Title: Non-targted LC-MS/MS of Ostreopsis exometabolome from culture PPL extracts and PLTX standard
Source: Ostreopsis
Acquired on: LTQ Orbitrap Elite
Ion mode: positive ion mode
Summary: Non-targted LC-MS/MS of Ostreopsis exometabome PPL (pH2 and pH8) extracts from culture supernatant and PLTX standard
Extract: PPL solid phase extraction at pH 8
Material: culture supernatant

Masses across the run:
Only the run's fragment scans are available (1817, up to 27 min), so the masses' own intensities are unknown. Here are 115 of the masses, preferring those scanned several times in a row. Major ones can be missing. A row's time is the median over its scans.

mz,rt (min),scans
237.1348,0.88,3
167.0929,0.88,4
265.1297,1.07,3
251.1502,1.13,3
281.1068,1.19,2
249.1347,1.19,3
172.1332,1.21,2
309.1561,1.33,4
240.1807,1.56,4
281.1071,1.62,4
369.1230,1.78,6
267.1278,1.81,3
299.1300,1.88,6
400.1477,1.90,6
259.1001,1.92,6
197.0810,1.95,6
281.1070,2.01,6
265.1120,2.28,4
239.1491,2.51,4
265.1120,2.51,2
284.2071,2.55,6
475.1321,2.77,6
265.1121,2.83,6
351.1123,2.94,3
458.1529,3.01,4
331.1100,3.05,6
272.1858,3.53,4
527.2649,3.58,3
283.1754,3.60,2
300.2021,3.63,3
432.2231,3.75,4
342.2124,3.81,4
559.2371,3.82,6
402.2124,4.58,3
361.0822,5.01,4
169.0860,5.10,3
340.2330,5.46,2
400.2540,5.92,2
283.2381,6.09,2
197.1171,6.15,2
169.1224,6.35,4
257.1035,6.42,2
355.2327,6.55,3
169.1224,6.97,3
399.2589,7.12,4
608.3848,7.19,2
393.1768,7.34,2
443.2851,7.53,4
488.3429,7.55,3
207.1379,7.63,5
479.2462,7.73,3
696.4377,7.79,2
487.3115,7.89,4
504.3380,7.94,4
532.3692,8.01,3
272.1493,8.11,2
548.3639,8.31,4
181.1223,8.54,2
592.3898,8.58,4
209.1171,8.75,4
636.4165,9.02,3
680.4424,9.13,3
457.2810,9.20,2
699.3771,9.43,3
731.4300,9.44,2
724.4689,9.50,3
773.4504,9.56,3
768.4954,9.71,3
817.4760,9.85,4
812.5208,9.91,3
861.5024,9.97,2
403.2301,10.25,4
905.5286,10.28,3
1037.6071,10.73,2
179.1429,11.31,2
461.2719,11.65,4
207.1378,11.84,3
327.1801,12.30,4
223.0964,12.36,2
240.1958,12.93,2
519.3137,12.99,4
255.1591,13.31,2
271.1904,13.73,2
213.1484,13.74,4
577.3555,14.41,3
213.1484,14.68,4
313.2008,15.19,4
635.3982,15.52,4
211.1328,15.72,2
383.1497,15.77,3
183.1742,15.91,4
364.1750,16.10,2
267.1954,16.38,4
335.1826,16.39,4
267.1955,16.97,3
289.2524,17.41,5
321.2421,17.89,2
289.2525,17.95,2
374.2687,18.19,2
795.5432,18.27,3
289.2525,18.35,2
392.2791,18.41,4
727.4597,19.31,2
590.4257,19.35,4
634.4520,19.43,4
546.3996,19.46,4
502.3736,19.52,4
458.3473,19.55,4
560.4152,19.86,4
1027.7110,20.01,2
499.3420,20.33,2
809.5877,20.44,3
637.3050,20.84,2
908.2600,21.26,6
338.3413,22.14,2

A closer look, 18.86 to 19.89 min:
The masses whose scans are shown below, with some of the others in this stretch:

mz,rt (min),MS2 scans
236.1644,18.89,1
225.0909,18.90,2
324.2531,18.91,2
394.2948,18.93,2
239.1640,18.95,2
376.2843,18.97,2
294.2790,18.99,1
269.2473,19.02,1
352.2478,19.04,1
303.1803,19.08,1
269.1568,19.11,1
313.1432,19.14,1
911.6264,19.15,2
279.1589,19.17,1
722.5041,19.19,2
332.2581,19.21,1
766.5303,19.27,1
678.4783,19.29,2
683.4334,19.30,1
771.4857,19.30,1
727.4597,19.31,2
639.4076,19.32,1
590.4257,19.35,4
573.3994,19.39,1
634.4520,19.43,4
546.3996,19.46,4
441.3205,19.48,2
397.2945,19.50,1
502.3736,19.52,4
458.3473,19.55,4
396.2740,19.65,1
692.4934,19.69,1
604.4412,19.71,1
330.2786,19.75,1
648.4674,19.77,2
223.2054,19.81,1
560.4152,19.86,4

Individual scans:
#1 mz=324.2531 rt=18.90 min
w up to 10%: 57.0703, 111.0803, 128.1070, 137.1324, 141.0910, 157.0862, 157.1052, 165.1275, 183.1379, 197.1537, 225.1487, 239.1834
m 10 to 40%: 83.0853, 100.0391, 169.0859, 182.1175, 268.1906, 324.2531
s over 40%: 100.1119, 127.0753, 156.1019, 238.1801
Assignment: Likely formula C19H33NO3 ([M+H]+, ion C19H34NO3+). (p = 0.95).
Annotated peaks:
  m/z 324.2531 C19H34NO3+ (precursor)
  m/z 268.1906 C15H26NO3+
  m/z 238.1801 C14H24NO2+
  m/z 183.1379 C11H19O2+
  m/z 182.1175 C10H16NO2+
  m/z 169.0859 C9H13O3+
  m/z 165.1275 C11H17O+
  m/z 157.0862 C8H13O3+
  m/z 156.1019 C8H14NO2+
  m/z 141.0910 C8H13O2+
  m/z 128.1070 C7H14NO+
  m/z 127.0753 C7H11O2+
  m/z 111.0803 C7H11O+
  m/z 100.1119 C6H14N+
  m/z 100.0391 C4H6NO2+
  m/z 83.0853 C6H11+
  m/z 57.0703 C4H9+

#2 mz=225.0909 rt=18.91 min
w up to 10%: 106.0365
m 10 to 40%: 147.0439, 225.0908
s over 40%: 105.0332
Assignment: Likely Dibenzoylmethane, O=C(CC(=O)c1ccccc1)c1ccccc1 (C15H12O2, [M+H]+). (p = 0.75). Class: Linear 1,3-diarylpropanoids.
Annotated peaks:
  m/z 225.0908 C15H13O2+ (precursor)
  m/z 147.0439 C9H7O2+ (*C(=O)CC(=O)c1ccccc1)
  m/z 105.0332 C7H5O+ benzoyl
Structure candidates for C15H12O2 [M+H]+, most likely first:
  0.75 Dibenzoylmethane, O=C(CC(=O)c1ccccc1)c1ccccc1
  0.25 other

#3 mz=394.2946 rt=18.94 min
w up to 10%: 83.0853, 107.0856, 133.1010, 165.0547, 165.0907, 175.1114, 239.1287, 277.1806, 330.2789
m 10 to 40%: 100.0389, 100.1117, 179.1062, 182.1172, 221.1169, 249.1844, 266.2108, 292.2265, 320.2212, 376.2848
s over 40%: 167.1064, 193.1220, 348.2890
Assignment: Composition C23H40NO4+; not identified further. (p = 1.00).
Annotated peaks:
  m/z 376.2848 C23H38NO3+
  m/z 348.2890 C22H38NO2+
  m/z 330.2789 C22H36NO+
  m/z 320.2212 C19H30NO3+
  m/z 292.2265 C18H30NO2+
  m/z 266.2108 C16H28NO2+
  m/z 249.1844 C16H25O2+
  m/z 221.1169 C13H17O3+
  m/z 193.1220 C12H17O2+
  m/z 182.1172 C10H16NO2+
  m/z 179.1062 C11H15O2+
  m/z 167.1064 C10H15O2+
  m/z 165.0547 C9H9O3+
  m/z 100.1117 C6H14N+
  m/z 100.0389 C4H6NO2+
  m/z 83.0853 C6H11+

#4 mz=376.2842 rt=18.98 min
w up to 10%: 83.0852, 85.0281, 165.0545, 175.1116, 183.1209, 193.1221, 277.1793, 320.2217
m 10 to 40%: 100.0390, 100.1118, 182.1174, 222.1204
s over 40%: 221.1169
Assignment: Composition C23H38NO3+; not identified further. (p = 0.97).
Annotated peaks:
  m/z 277.1793 C17H25O3+
  m/z 221.1169 C13H17O3+
  m/z 193.1221 C12H17O2+
  m/z 182.1174 C10H16NO2+
  m/z 165.0545 C9H9O3+
  m/z 100.1118 C6H14N+
  m/z 100.0390 C4H6NO2+
  m/z 85.0281 C4H5O2+

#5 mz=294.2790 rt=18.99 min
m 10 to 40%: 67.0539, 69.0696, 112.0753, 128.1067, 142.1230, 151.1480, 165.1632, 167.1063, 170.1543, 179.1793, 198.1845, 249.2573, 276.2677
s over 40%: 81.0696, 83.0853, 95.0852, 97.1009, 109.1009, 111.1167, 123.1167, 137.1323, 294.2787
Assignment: Likely formula C19H35NO ([M+H]+, ion C19H36NO+). (p = 0.85).
Annotated peaks:
  m/z 294.2787 C19H36NO+ (precursor)
  m/z 276.2677 C19H34N+
  m/z 249.2573 C18H33+
  m/z 198.1845 C12H24NO+
  m/z 179.1793 C13H23+
  m/z 170.1543 C10H20NO+
  m/z 165.1632 C12H21+
  m/z 151.1480 C11H19+
  m/z 142.1230 C8H16NO+
  m/z 137.1323 C10H17+
  m/z 128.1067 C7H14NO+
  m/z 123.1167 C9H15+
  m/z 112.0753 C6H10NO+
  m/z 111.1167 C8H15+
  m/z 109.1009 C8H13+
  m/z 97.1009 C7H13+
  m/z 95.0852 C7H11+
  m/z 83.0853 C6H11+
  m/z 81.0696 C6H9+
  m/z 69.0696 C5H9+
  m/z 67.0539 C5H7+

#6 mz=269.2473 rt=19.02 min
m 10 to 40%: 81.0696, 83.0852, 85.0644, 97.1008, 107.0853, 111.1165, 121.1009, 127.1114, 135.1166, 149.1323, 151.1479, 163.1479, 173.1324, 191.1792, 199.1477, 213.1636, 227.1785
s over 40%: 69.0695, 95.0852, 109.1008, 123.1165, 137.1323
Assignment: Likely formula C17H32O2 ([M+H]+, ion C17H33O2+). (p = 0.84).
Annotated peaks:
  m/z 191.1792 C14H23+
  m/z 151.1479 C11H19+
  m/z 137.1323 C10H17+
  m/z 135.1166 C10H15+
  m/z 127.1114 C8H15O+
  m/z 123.1165 C9H15+
  m/z 121.1009 C9H13+
  m/z 111.1165 C8H15+
  m/z 109.1008 C8H13+
  m/z 107.0853 C8H11+
  m/z 97.1008 C7H13+
  m/z 95.0852 C7H11+
  m/z 85.0644 C5H9O+
  m/z 83.0852 C6H11+
  m/z 81.0696 C6H9+
  m/z 69.0695 C5H9+
Structure candidates for C17H32O2 [M+H]+, most likely first:
  0.16 CC(O)CC1C(C)(O)CCC2C(C)(C)CCCC21C
  0.84 other

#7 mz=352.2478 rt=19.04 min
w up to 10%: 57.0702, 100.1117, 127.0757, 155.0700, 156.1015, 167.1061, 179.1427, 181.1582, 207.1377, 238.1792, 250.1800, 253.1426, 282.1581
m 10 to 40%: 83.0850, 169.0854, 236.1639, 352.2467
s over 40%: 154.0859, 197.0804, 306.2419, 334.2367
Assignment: Composition C20H34NO4+; not identified further. (p = 1.00).
Annotated peaks:
  m/z 352.2467 C20H34NO4+ (precursor)
  m/z 334.2367 C20H32NO3+
  m/z 306.2419 C19H32NO2+
  m/z 250.1800 C15H24NO2+
  m/z 236.1639 C14H22NO2+
  m/z 207.1377 C13H19O2+
  m/z 197.0804 C10H13O4+
  m/z 169.0854 C9H13O3+
  m/z 167.1061 C10H15O2+
  m/z 156.1015 C8H14NO2+
  m/z 154.0859 C8H12NO2+
  m/z 100.1117 C6H14N+
  m/z 83.0850 C6H11+
  m/z 57.0702 C4H9+

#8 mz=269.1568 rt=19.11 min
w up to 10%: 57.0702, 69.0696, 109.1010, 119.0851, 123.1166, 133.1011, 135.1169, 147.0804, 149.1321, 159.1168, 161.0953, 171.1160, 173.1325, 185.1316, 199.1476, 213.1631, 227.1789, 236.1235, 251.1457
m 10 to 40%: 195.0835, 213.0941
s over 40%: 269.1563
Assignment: Likely formula C15H24O2S ([M+H]+, ion C15H25O2S+). (p = 0.92).
Annotated peaks:
  m/z 269.1563 C15H25O2S+ (precursor)
  m/z 251.1457 C15H23OS+
  m/z 213.0941 C11H17O2S+
  m/z 199.1476 C15H19+
  m/z 195.0835 C11H15OS+
  m/z 161.0953 C11H13O+
  m/z 159.1168 C12H15+
  m/z 147.0804 C10H11O+
  m/z 123.1166 C9H15+
  m/z 109.1010 C8H13+
  m/z 57.0702 C4H9+

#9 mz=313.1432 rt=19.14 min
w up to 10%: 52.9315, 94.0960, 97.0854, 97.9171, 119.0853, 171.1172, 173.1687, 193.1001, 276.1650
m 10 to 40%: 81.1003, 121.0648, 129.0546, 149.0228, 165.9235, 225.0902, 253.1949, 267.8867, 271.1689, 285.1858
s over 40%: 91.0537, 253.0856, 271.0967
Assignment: Tentatively Benzyl butyl phthalate, CCCCOC(=O)c1ccccc1C(=O)OCc1ccccc1 or a related isomer (C19H20O4, [M+H]+). (p = 0.65).
Annotated peaks:
  m/z 271.0967 C16H15O4+
  m/z 253.0856 C16H13O3+
  m/z 225.0902 C15H13O2+
  m/z 193.1001 C15H13+
  m/z 171.1172 C13H15+
  m/z 149.0228 C8H5O3+
  m/z 129.0546 C6H9O3+
  m/z 121.0648 C8H9O+
  m/z 119.0853 C9H11+
  m/z 91.0537 C7H7+
Structure candidates for C19H20O4 [M+H]+, most likely first:
  0.43 Benzyl butyl phthalate, CCCCOC(=O)c1ccccc1C(=O)OCc1ccccc1
  0.57 other

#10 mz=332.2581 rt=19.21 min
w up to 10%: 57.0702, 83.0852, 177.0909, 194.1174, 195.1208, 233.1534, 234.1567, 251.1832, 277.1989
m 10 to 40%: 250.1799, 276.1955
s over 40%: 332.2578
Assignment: Likely formula C21H33NO2 ([M+H]+, ion C21H34NO2+). (p = 0.99). Class: Benzene and substituted derivatives.
Annotated peaks:
  m/z 332.2578 C21H34NO2+ (precursor)
  m/z 276.1955 C17H26NO2+
  m/z 250.1799 C15H24NO2+
  m/z 233.1534 C15H21O2+
  m/z 194.1174 C11H16NO2+
  m/z 177.0909 C11H13O2+
  m/z 83.0852 C6H11+
  m/z 57.0702 C4H9+
Structure candidates for C21H33NO2 [M+H]+, most likely first:
  0.43 3,5-ditert-butyl-N-cyclohexyl-4-hydroxybenzamide, CC(C)(C)c1cc(C(=O)NC2CCCCC2)cc(C(C)(C)C)c1O
  0.03 CC(C)(C)c1cc(C2=NC(C(C)(C)C)CO2)c(O)c(C(C)(C)C)c1
  0.54 other

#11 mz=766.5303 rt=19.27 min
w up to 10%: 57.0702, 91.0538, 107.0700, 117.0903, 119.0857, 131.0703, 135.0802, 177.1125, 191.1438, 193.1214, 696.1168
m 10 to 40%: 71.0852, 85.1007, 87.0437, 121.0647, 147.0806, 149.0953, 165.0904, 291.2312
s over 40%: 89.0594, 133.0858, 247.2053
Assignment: Tentatively CCCCCCCCCc1ccc(OCCOCCOCCOCCOCCOCCOCCOCCOCCOCCOCCOCCO)cc1 or a related isomer (C39H72O13, [M+NH4]+). (p = 0.52).
Annotated peaks:
  m/z 291.2312 C19H31O2+
  m/z 247.2053 C17H27O+
  m/z 177.1125 C8H17O4+
  m/z 165.0904 C10H13O2+
  m/z 149.0953 C10H13O+
  m/z 147.0806 C10H11O+
  m/z 135.0802 C9H11O+
  m/z 133.0858 C6H13O3+
  m/z 131.0703 C6H11O3+
  m/z 121.0647 C8H9O+
  m/z 119.0857 C9H11+
  m/z 107.0700 C4H11O3+
  m/z 91.0538 C7H7+
  m/z 89.0594 C4H9O2+
  m/z 87.0437 C4H7O2+
  m/z 85.1007 C6H13+
  m/z 71.0852 C5H11+
  m/z 57.0702 C4H9+
Structure candidates for C39H72O13 [M+NH4]+, most likely first:
  0.33 CCCCCCCCCc1ccc(OCCOCCOCCOCCOCCOCCOCCOCCOCCOCCOCCOCCO)cc1
  0.04 CCCCCCC(C)(C)c1ccc(OCCOCCOCCOCCOCCOCCOCCOCCOCCOCCOCCOCCO)cc1
  0.63 other

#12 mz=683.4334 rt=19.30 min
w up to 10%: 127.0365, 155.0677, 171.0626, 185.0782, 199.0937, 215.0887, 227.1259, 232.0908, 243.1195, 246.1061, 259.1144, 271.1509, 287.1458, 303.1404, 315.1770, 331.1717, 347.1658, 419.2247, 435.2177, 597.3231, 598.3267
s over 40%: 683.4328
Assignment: Tentatively CC(C)CCCCCCc1ccc(OCCOCCOCCOCCOCCOCCOCCOCCOCCOCCO)cc1 or a related isomer (C35H64O11, [M+Na]+). Another ion of the same compound would help confirm this. (p = 0.52).
Annotated peaks:
  m/z 683.4328 C35H64NaO11+ (precursor)
  m/z 597.3231 C29H50NaO11+
  m/z 419.2247 C18H36NaO9+
  m/z 331.1717 C14H28NaO7+
  m/z 315.1770 C14H28NaO6+
  m/z 303.1404 C12H24NaO7+
  m/z 287.1458 C12H24NaO6+
  m/z 271.1509 C12H24NaO5+
  m/z 259.1144 C10H20NaO6+
  m/z 243.1195 C10H20NaO5+
  m/z 227.1259 C10H20NaO4+
  m/z 215.0887 C8H16NaO5+
  m/z 199.0937 C8H16NaO4+
  m/z 185.0782 C7H14NaO4+
  m/z 171.0626 C6H12NaO4+
  m/z 155.0677 C6H12NaO3+
  m/z 127.0365 C4H8NaO3+

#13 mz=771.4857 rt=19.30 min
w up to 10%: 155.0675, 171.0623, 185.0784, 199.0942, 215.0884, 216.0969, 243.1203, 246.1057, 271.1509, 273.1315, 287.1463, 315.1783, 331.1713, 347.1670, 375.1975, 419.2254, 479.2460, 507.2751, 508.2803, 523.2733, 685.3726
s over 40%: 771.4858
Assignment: Comes out with scan 11, and together they fit one molecule, C39H72O13, as [M+NH4]+ there and [M+Na]+ here. So this ion is probably C39H72NaO13+.
Annotated peaks:
  m/z 771.4858 C39H72NaO13+ (precursor)
  m/z 507.2751 C22H44NaO11+
  m/z 479.2460 C20H40NaO11+
  m/z 419.2254 C18H36NaO9+
  m/z 375.1975 C16H32NaO8+
  m/z 347.1670 C14H28NaO8+
  m/z 331.1713 C14H28NaO7+
  m/z 315.1783 C14H28NaO6+
  m/z 287.1463 C12H24NaO6+
  m/z 271.1509 C12H24NaO5+
  m/z 243.1203 C10H20NaO5+
  m/z 215.0884 C8H16NaO5+
  m/z 199.0942 C8H16NaO4+
  m/z 185.0784 C7H14NaO4+
  m/z 171.0623 C6H12NaO4+
  m/z 155.0675 C6H12NaO3+

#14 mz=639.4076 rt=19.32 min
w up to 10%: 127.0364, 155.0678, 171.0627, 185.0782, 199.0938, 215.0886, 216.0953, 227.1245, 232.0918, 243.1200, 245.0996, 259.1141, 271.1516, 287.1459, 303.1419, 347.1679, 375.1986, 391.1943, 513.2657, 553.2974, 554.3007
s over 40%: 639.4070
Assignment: Likely formula C33H60O10 ([M+Na]+, ion C33H60NaO10+). (p = 0.88).
Annotated peaks:
  m/z 639.4070 C33H60NaO10+ (precursor)
  m/z 553.2974 C27H46NaO10+
  m/z 513.2657 C24H42NaO10+
  m/z 391.1943 C16H32NaO9+
  m/z 375.1986 C16H32NaO8+
  m/z 347.1679 C14H28NaO8+
  m/z 303.1419 C12H24NaO7+
  m/z 287.1459 C12H24NaO6+
  m/z 271.1516 C12H24NaO5+
  m/z 259.1141 C10H20NaO6+
  m/z 245.0996 C9H18NaO6+
  m/z 243.1200 C10H20NaO5+
  m/z 227.1245 C10H20NaO4+
  m/z 215.0886 C8H16NaO5+
  m/z 199.0938 C8H16NaO4+
  m/z 185.0782 C7H14NaO4+
  m/z 171.0627 C6H12NaO4+
  m/z 155.0678 C6H12NaO3+
  m/z 127.0364 C4H8NaO3+

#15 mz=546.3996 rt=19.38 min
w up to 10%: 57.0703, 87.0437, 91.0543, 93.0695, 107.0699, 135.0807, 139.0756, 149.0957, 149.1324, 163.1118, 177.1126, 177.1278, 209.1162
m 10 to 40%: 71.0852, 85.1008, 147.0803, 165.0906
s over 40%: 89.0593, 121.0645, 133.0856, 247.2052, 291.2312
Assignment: Likely formula C29H52O8 ([M+NH4]+, ion C29H56NO8+). (p = 0.98). Class: Phenol ethers.
Annotated peaks:
  m/z 291.2312 C19H31O2+
  m/z 247.2052 C17H27O+
  m/z 209.1162 C12H17O3+
  m/z 177.1278 C12H17O+
  m/z 165.0906 C10H13O2+
  m/z 149.0957 C10H13O+
  m/z 147.0803 C10H11O+
  m/z 121.0645 C8H9O+
  m/z 107.0699 C4H11O3+
  m/z 93.0695 C7H9+
  m/z 87.0437 C4H7O2+
  m/z 85.1008 C6H13+
  m/z 71.0852 C5H11+
  m/z 57.0703 C4H9+
Structure candidates for C29H52O8 [M+NH4]+, most likely first:
  0.49 CCCCCCCCCc1ccc(OCCOCCOCCOCCOCCOCCOCCO)cc1
  0.06 CCCCCCC(C)(C)c1ccc(OCCOCCOCCOCCOCCOCCOCCO)cc1
  0.05 CCC(C)CCC(CC)c1ccc(OCCOCCOCCOCCOCCOCCOCCO)cc1
  0.03 CC(C)CCCCCCc1ccc(OCCOCCOCCOCCOCCOCCOCCO)cc1
  0.37 other

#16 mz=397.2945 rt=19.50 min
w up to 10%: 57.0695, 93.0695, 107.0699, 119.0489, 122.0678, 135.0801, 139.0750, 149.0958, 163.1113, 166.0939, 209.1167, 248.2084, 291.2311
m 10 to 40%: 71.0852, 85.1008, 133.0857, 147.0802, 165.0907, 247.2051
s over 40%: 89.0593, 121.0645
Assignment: Likely formula C23H40O5 ([M+H]+, ion C23H41O5+). (p = 0.97).
Annotated peaks:
  m/z 247.2051 C17H27O+
  m/z 165.0907 C10H13O2+
  m/z 149.0958 C10H13O+
  m/z 147.0802 C10H11O+
  m/z 135.0801 C9H11O+
  m/z 121.0645 C8H9O+
  m/z 93.0695 C7H9+
  m/z 85.1008 C6H13+
  m/z 71.0852 C5H11+
  m/z 57.0695 C4H9+
Structure candidates for C23H40O5 [M+H]+, most likely first:
  0.17 CCCCCCC(C)(C)c1ccc(OCCOCCOCCOCCO)cc1
  0.15 nonoxynol 4, CCCCCCCCCc1ccc(OCCOCCOCCOCCO)cc1
  0.68 other

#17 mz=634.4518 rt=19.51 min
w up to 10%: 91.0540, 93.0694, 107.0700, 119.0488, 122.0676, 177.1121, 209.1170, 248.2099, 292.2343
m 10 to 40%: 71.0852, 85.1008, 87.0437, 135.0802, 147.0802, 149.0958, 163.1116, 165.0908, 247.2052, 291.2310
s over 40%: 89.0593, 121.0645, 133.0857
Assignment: Tentative: Nonoxynol-9 (C33H60O10, [M+NH4]+), C(COCCOCCOc1ccc(CCCCCCCCC)cc1)OCCOCCOCCOCCOCCOCCO, or a close isomer.
Annotated peaks:
  m/z 291.2310 C19H31O2+
  m/z 247.2052 C17H27O+
  m/z 209.1170 C12H17O3+
  m/z 177.1121 C8H17O4+
  m/z 165.0908 C10H13O2+
  m/z 163.1116 C11H15O+
  m/z 149.0958 C10H13O+
  m/z 147.0802 C10H11O+
  m/z 135.0802 C9H11O+
  m/z 133.0857 C6H13O3+
  m/z 121.0645 C8H9O+
  m/z 119.0488 C8H7O+
  m/z 107.0700 C4H11O3+
  m/z 93.0694 C7H9+
  m/z 91.0540 C7H7+
  m/z 89.0593 C4H9O2+
  m/z 87.0437 C4H7O2+
  m/z 85.1008 C6H13+
  m/z 71.0852 C5H11+

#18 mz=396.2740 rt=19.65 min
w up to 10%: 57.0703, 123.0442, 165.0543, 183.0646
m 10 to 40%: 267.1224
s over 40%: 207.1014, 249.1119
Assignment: Best ion formula, uncertain: C22H38NO5+. Much of the strong signal is not assigned to this ion.

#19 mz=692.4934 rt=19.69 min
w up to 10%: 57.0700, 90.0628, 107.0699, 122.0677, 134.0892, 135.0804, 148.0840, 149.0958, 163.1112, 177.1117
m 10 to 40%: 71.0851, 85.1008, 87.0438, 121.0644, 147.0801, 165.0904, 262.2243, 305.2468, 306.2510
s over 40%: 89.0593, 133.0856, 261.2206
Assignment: Likely formula C36H66O11 ([M+NH4]+, ion C36H70NO11+). (p = 0.96).
Annotated peaks:
  m/z 305.2468 C20H33O2+
  m/z 261.2206 C18H29O+
  m/z 177.1117 C8H17O4+
  m/z 165.0904 C10H13O2+
  m/z 163.1112 C11H15O+
  m/z 149.0958 C10H13O+
  m/z 147.0801 C10H11O+
  m/z 135.0804 C9H11O+
  m/z 133.0856 C6H13O3+
  m/z 121.0644 C8H9O+
  m/z 107.0699 C4H11O3+
  m/z 89.0593 C4H9O2+
  m/z 87.0438 C4H7O2+
  m/z 85.1008 C6H13+
  m/z 71.0851 C5H11+
  m/z 57.0700 C4H9+
Structure candidates for C36H66O11 [M+NH4]+, most likely first:
  0.11 CCCCCCCCCCc1ccc(OCCOCCOCCOCCOCCOCCOCCOCCOCCOCCO)cc1 (in silico)
  0.03 CCCCCCCCCCc1ccccc1OCCOCCOCCOCCOCCOCCOCCOCCOCCOCCO
  0.86 other

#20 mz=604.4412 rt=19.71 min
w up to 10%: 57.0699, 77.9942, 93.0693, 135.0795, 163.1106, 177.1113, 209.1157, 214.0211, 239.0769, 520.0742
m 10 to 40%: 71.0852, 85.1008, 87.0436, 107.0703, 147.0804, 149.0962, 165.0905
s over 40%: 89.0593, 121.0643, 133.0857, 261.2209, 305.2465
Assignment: Level 3: related to the [M+NH4]+ ion of Nonoxynol-9, CCCCCCCCCc1ccc(OCCOCCOCCOCCOCCOCCOCCOCCOCCO)cc1, with -CH2O (-30.0106 Da). Ion C32H62NO9+, neutral C32H58O9. Treat the relationship as a lead only.
Annotated peaks:
  m/z 305.2465 C20H33O2+
  m/z 261.2209 C18H29O+
  m/z 165.0905 C10H13O2+
  m/z 163.1106 C11H15O+
  m/z 149.0962 C10H13O+
  m/z 147.0804 C10H11O+
  m/z 135.0795 C9H11O+
  m/z 121.0643 C8H9O+
  m/z 107.0703 C4H11O3+
  m/z 93.0693 C7H9+
  m/z 87.0436 C4H7O2+
  m/z 85.1008 C6H13+
  m/z 71.0852 C5H11+
  m/z 57.0699 C4H9+

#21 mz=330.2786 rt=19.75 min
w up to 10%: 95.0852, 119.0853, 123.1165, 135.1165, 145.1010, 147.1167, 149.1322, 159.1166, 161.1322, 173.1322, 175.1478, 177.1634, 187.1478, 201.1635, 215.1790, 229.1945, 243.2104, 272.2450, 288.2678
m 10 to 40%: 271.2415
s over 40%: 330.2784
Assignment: Composition C22H36NO+; not identified further. (p = 0.95).
Annotated peaks:
  m/z 330.2784 C22H36NO+ (precursor)
  m/z 288.2678 C20H34N+
  m/z 271.2415 C20H31+
  m/z 243.2104 C18H27+
  m/z 229.1945 C17H25+
  m/z 215.1790 C16H23+
  m/z 201.1635 C15H21+
  m/z 187.1478 C14H19+
  m/z 177.1634 C13H21+
  m/z 175.1478 C13H19+
  m/z 173.1322 C13H17+
  m/z 161.1322 C12H17+
  m/z 159.1166 C12H15+
  m/z 149.1322 C11H17+
  m/z 147.1167 C11H15+
  m/z 145.1010 C11H13+
  m/z 135.1165 C10H15+
  m/z 123.1165 C9H15+
  m/z 119.0853 C9H11+
  m/z 95.0852 C7H11+

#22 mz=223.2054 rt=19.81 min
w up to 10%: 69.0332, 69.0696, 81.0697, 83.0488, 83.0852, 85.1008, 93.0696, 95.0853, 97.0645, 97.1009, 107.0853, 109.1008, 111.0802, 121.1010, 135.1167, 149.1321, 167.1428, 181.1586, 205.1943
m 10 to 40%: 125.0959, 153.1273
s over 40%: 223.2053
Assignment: Likely formula C15H26O ([M+H]+, ion C15H27O+). (p = 0.99).
Annotated peaks:
  m/z 223.2053 C15H27O+ (precursor)
  m/z 167.1428 C11H19O+
  m/z 153.1273 C10H17O+
  m/z 135.1167 C10H15+
  m/z 125.0959 C8H13O+
  m/z 121.1010 C9H13+
  m/z 111.0802 C7H11O+
  m/z 109.1008 C8H13+
  m/z 107.0853 C8H11+
  m/z 97.1009 C7H13+
  m/z 97.0645 C6H9O+
  m/z 95.0853 C7H11+
  m/z 93.0696 C7H9+
  m/z 83.0852 C6H11+
  m/z 83.0488 C5H7O+
  m/z 81.0697 C6H9+
  m/z 69.0696 C5H9+
  m/z 69.0332 C4H5O+
Structure candidates for C15H26O [M+H]+, most likely first:
  0.43 3-heptyl-5,5-dimethylcyclohex-2-en-1-one, CCCCCCCC1=CC(=O)CC(C)(C)C1
  0.57 other

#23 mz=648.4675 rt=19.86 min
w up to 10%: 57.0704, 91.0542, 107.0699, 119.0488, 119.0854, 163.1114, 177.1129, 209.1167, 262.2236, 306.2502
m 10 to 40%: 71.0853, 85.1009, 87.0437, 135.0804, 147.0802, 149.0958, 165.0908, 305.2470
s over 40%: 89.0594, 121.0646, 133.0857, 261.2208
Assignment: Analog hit: Nonoxynol-9 | CCCCCCCCCc1ccc(OCCOCCOCCOCCOCCOCCOCCOCCOCCO)cc1 | [M+NH4]+ | delta +14.0157 | +CH2. So [M+NH4]+ of C34H62O10. Reads as one more CH2 (methylated form or homolog). The scaffold is a hypothesis.
Annotated peaks:
  m/z 305.2470 C20H33O2+
  m/z 261.2208 C18H29O+
  m/z 209.1167 C12H17O3+
  m/z 165.0908 C10H13O2+
  m/z 163.1114 C11H15O+
  m/z 149.0958 C10H13O+
  m/z 147.0802 C10H11O+
  m/z 135.0804 C9H11O+
  m/z 121.0646 C8H9O+
  m/z 119.0854 C9H11+
  m/z 119.0488 C8H7O+
  m/z 107.0699 C4H11O3+
  m/z 91.0542 C7H7+
  m/z 87.0437 C4H7O2+
  m/z 85.1009 C6H13+
  m/z 71.0853 C5H11+
  m/z 57.0704 C4H9+

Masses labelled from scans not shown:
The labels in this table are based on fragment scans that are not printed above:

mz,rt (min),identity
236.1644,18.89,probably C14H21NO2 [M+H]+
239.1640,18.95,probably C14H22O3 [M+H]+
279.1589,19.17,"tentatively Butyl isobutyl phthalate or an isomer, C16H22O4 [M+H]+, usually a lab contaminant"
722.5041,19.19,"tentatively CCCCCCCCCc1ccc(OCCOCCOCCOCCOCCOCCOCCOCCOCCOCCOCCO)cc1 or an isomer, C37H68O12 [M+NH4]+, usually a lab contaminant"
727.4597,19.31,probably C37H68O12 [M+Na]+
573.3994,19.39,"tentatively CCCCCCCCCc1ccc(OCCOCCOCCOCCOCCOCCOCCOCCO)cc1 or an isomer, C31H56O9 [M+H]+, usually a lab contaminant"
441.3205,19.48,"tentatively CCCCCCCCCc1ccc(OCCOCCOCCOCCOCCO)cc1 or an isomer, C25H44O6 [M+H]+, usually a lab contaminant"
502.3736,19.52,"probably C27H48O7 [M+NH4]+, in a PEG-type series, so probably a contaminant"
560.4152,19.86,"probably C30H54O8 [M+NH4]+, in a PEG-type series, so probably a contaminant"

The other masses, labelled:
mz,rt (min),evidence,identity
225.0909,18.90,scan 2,"likely Dibenzoylmethane, C15H12O2 [M+H]+"
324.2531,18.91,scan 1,probably C19H33NO3 [M+H]+
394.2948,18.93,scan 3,C23H40NO4+
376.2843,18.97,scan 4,C23H38NO3+
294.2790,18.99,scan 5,probably C19H35NO [M+H]+
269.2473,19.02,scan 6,probably C17H32O2 [M+H]+
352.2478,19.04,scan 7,C20H34NO4+
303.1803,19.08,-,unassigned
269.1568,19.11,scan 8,probably C15H24O2S [M+H]+
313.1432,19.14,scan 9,"tentatively Benzyl butyl phthalate or an isomer, C19H20O4 [M+H]+, usually a lab contaminant"
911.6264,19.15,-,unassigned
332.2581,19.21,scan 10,probably C21H33NO2 [M+H]+
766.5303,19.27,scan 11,"tentatively CCCCCCCCCc1ccc(OCCOCCOCCOCCOCCOCCOCCOCCOCCOCCOCCOCCO)cc1 or an isomer, C39H72O13 [M+NH4]+, usually a lab contaminant"
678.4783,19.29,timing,"probably [M+NH4]+ of the molecule that gives 683.4334 (C35H64O11), usually a lab contaminant"
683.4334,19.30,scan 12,"tentatively CC(C)CCCCCCc1ccc(OCCOCCOCCOCCOCCOCCOCCOCCOCCOCCO)cc1 or an isomer, C35H64O11 [M+Na]+, usually a lab contaminant"
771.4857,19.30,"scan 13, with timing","probably [M+Na]+ of the molecule that gives 766.5303 (C39H72O13), usually a lab contaminant"
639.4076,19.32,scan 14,probably C33H60O10 [M+Na]+
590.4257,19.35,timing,"probably [M+NH4]+ of the molecule that gives 573.3994 (tentatively CCCCCCCCCc1ccc(OCCOCCOCCOCCOCCOCCOCCOCCO)cc1 or an isomer), usually a lab contaminant"
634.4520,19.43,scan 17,"tentatively Nonoxynol-9 or an isomer, C33H60O10 [M+NH4]+, usually a lab contaminant"
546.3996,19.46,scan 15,"probably C29H52O8 [M+NH4]+, in a PEG-type series, so probably a contaminant"
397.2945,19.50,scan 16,probably C23H40O5 [M+H]+
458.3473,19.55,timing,"probably [M+NH4]+ of the molecule that gives 441.3205 (tentatively CCCCCCCCCc1ccc(OCCOCCOCCOCCOCCO)cc1 or an isomer), usually a lab contaminant"
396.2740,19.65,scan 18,tentatively C22H38NO5+ (the spectrum may be mixed)
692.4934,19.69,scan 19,"probably C36H66O11 [M+NH4]+, in a PEG-type series, so probably a contaminant"
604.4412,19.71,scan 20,"probably C32H58O9 [M+NH4]+, in a PEG-type series, so probably a contaminant"
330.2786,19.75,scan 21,C22H36NO+
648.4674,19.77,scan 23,"probably C34H62O10 [M+NH4]+, in a PEG-type series, so probably a contaminant"
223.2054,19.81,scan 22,probably C15H26O [M+H]+

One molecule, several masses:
- At 19.27 min, 2 masses probably come from one molecule, tentatively CCCCCCCCCc1ccc(OCCOCCOCCOCCOCCOCCOCCOCCOCCOCCOCCOCCO)cc1 or an isomer (C39H72O13), usually a lab contaminant: 766.5303 [M+NH4]+ and 771.4857 [M+Na]+.
- At 19.30 min, 2 masses probably come from one molecule, tentatively CC(C)CCCCCCc1ccc(OCCOCCOCCOCCOCCOCCOCCOCCOCCOCCO)cc1 or an isomer (C35H64O11), usually a lab contaminant: 683.4334 [M+Na]+ and 678.4783 [M+NH4]+.
- At 19.39 min, 2 masses probably come from one molecule, tentatively CCCCCCCCCc1ccc(OCCOCCOCCOCCOCCOCCOCCOCCO)cc1 or an isomer (C31H56O9), usually a lab contaminant: 573.3994 [M+H]+ and 590.4257 [M+NH4]+.
- At 19.48 min, 2 masses probably come from one molecule, tentatively CCCCCCCCCc1ccc(OCCOCCOCCOCCOCCO)cc1 or an isomer (C25H44O6), usually a lab contaminant: 441.3205 [M+H]+ and 458.3473 [M+NH4]+.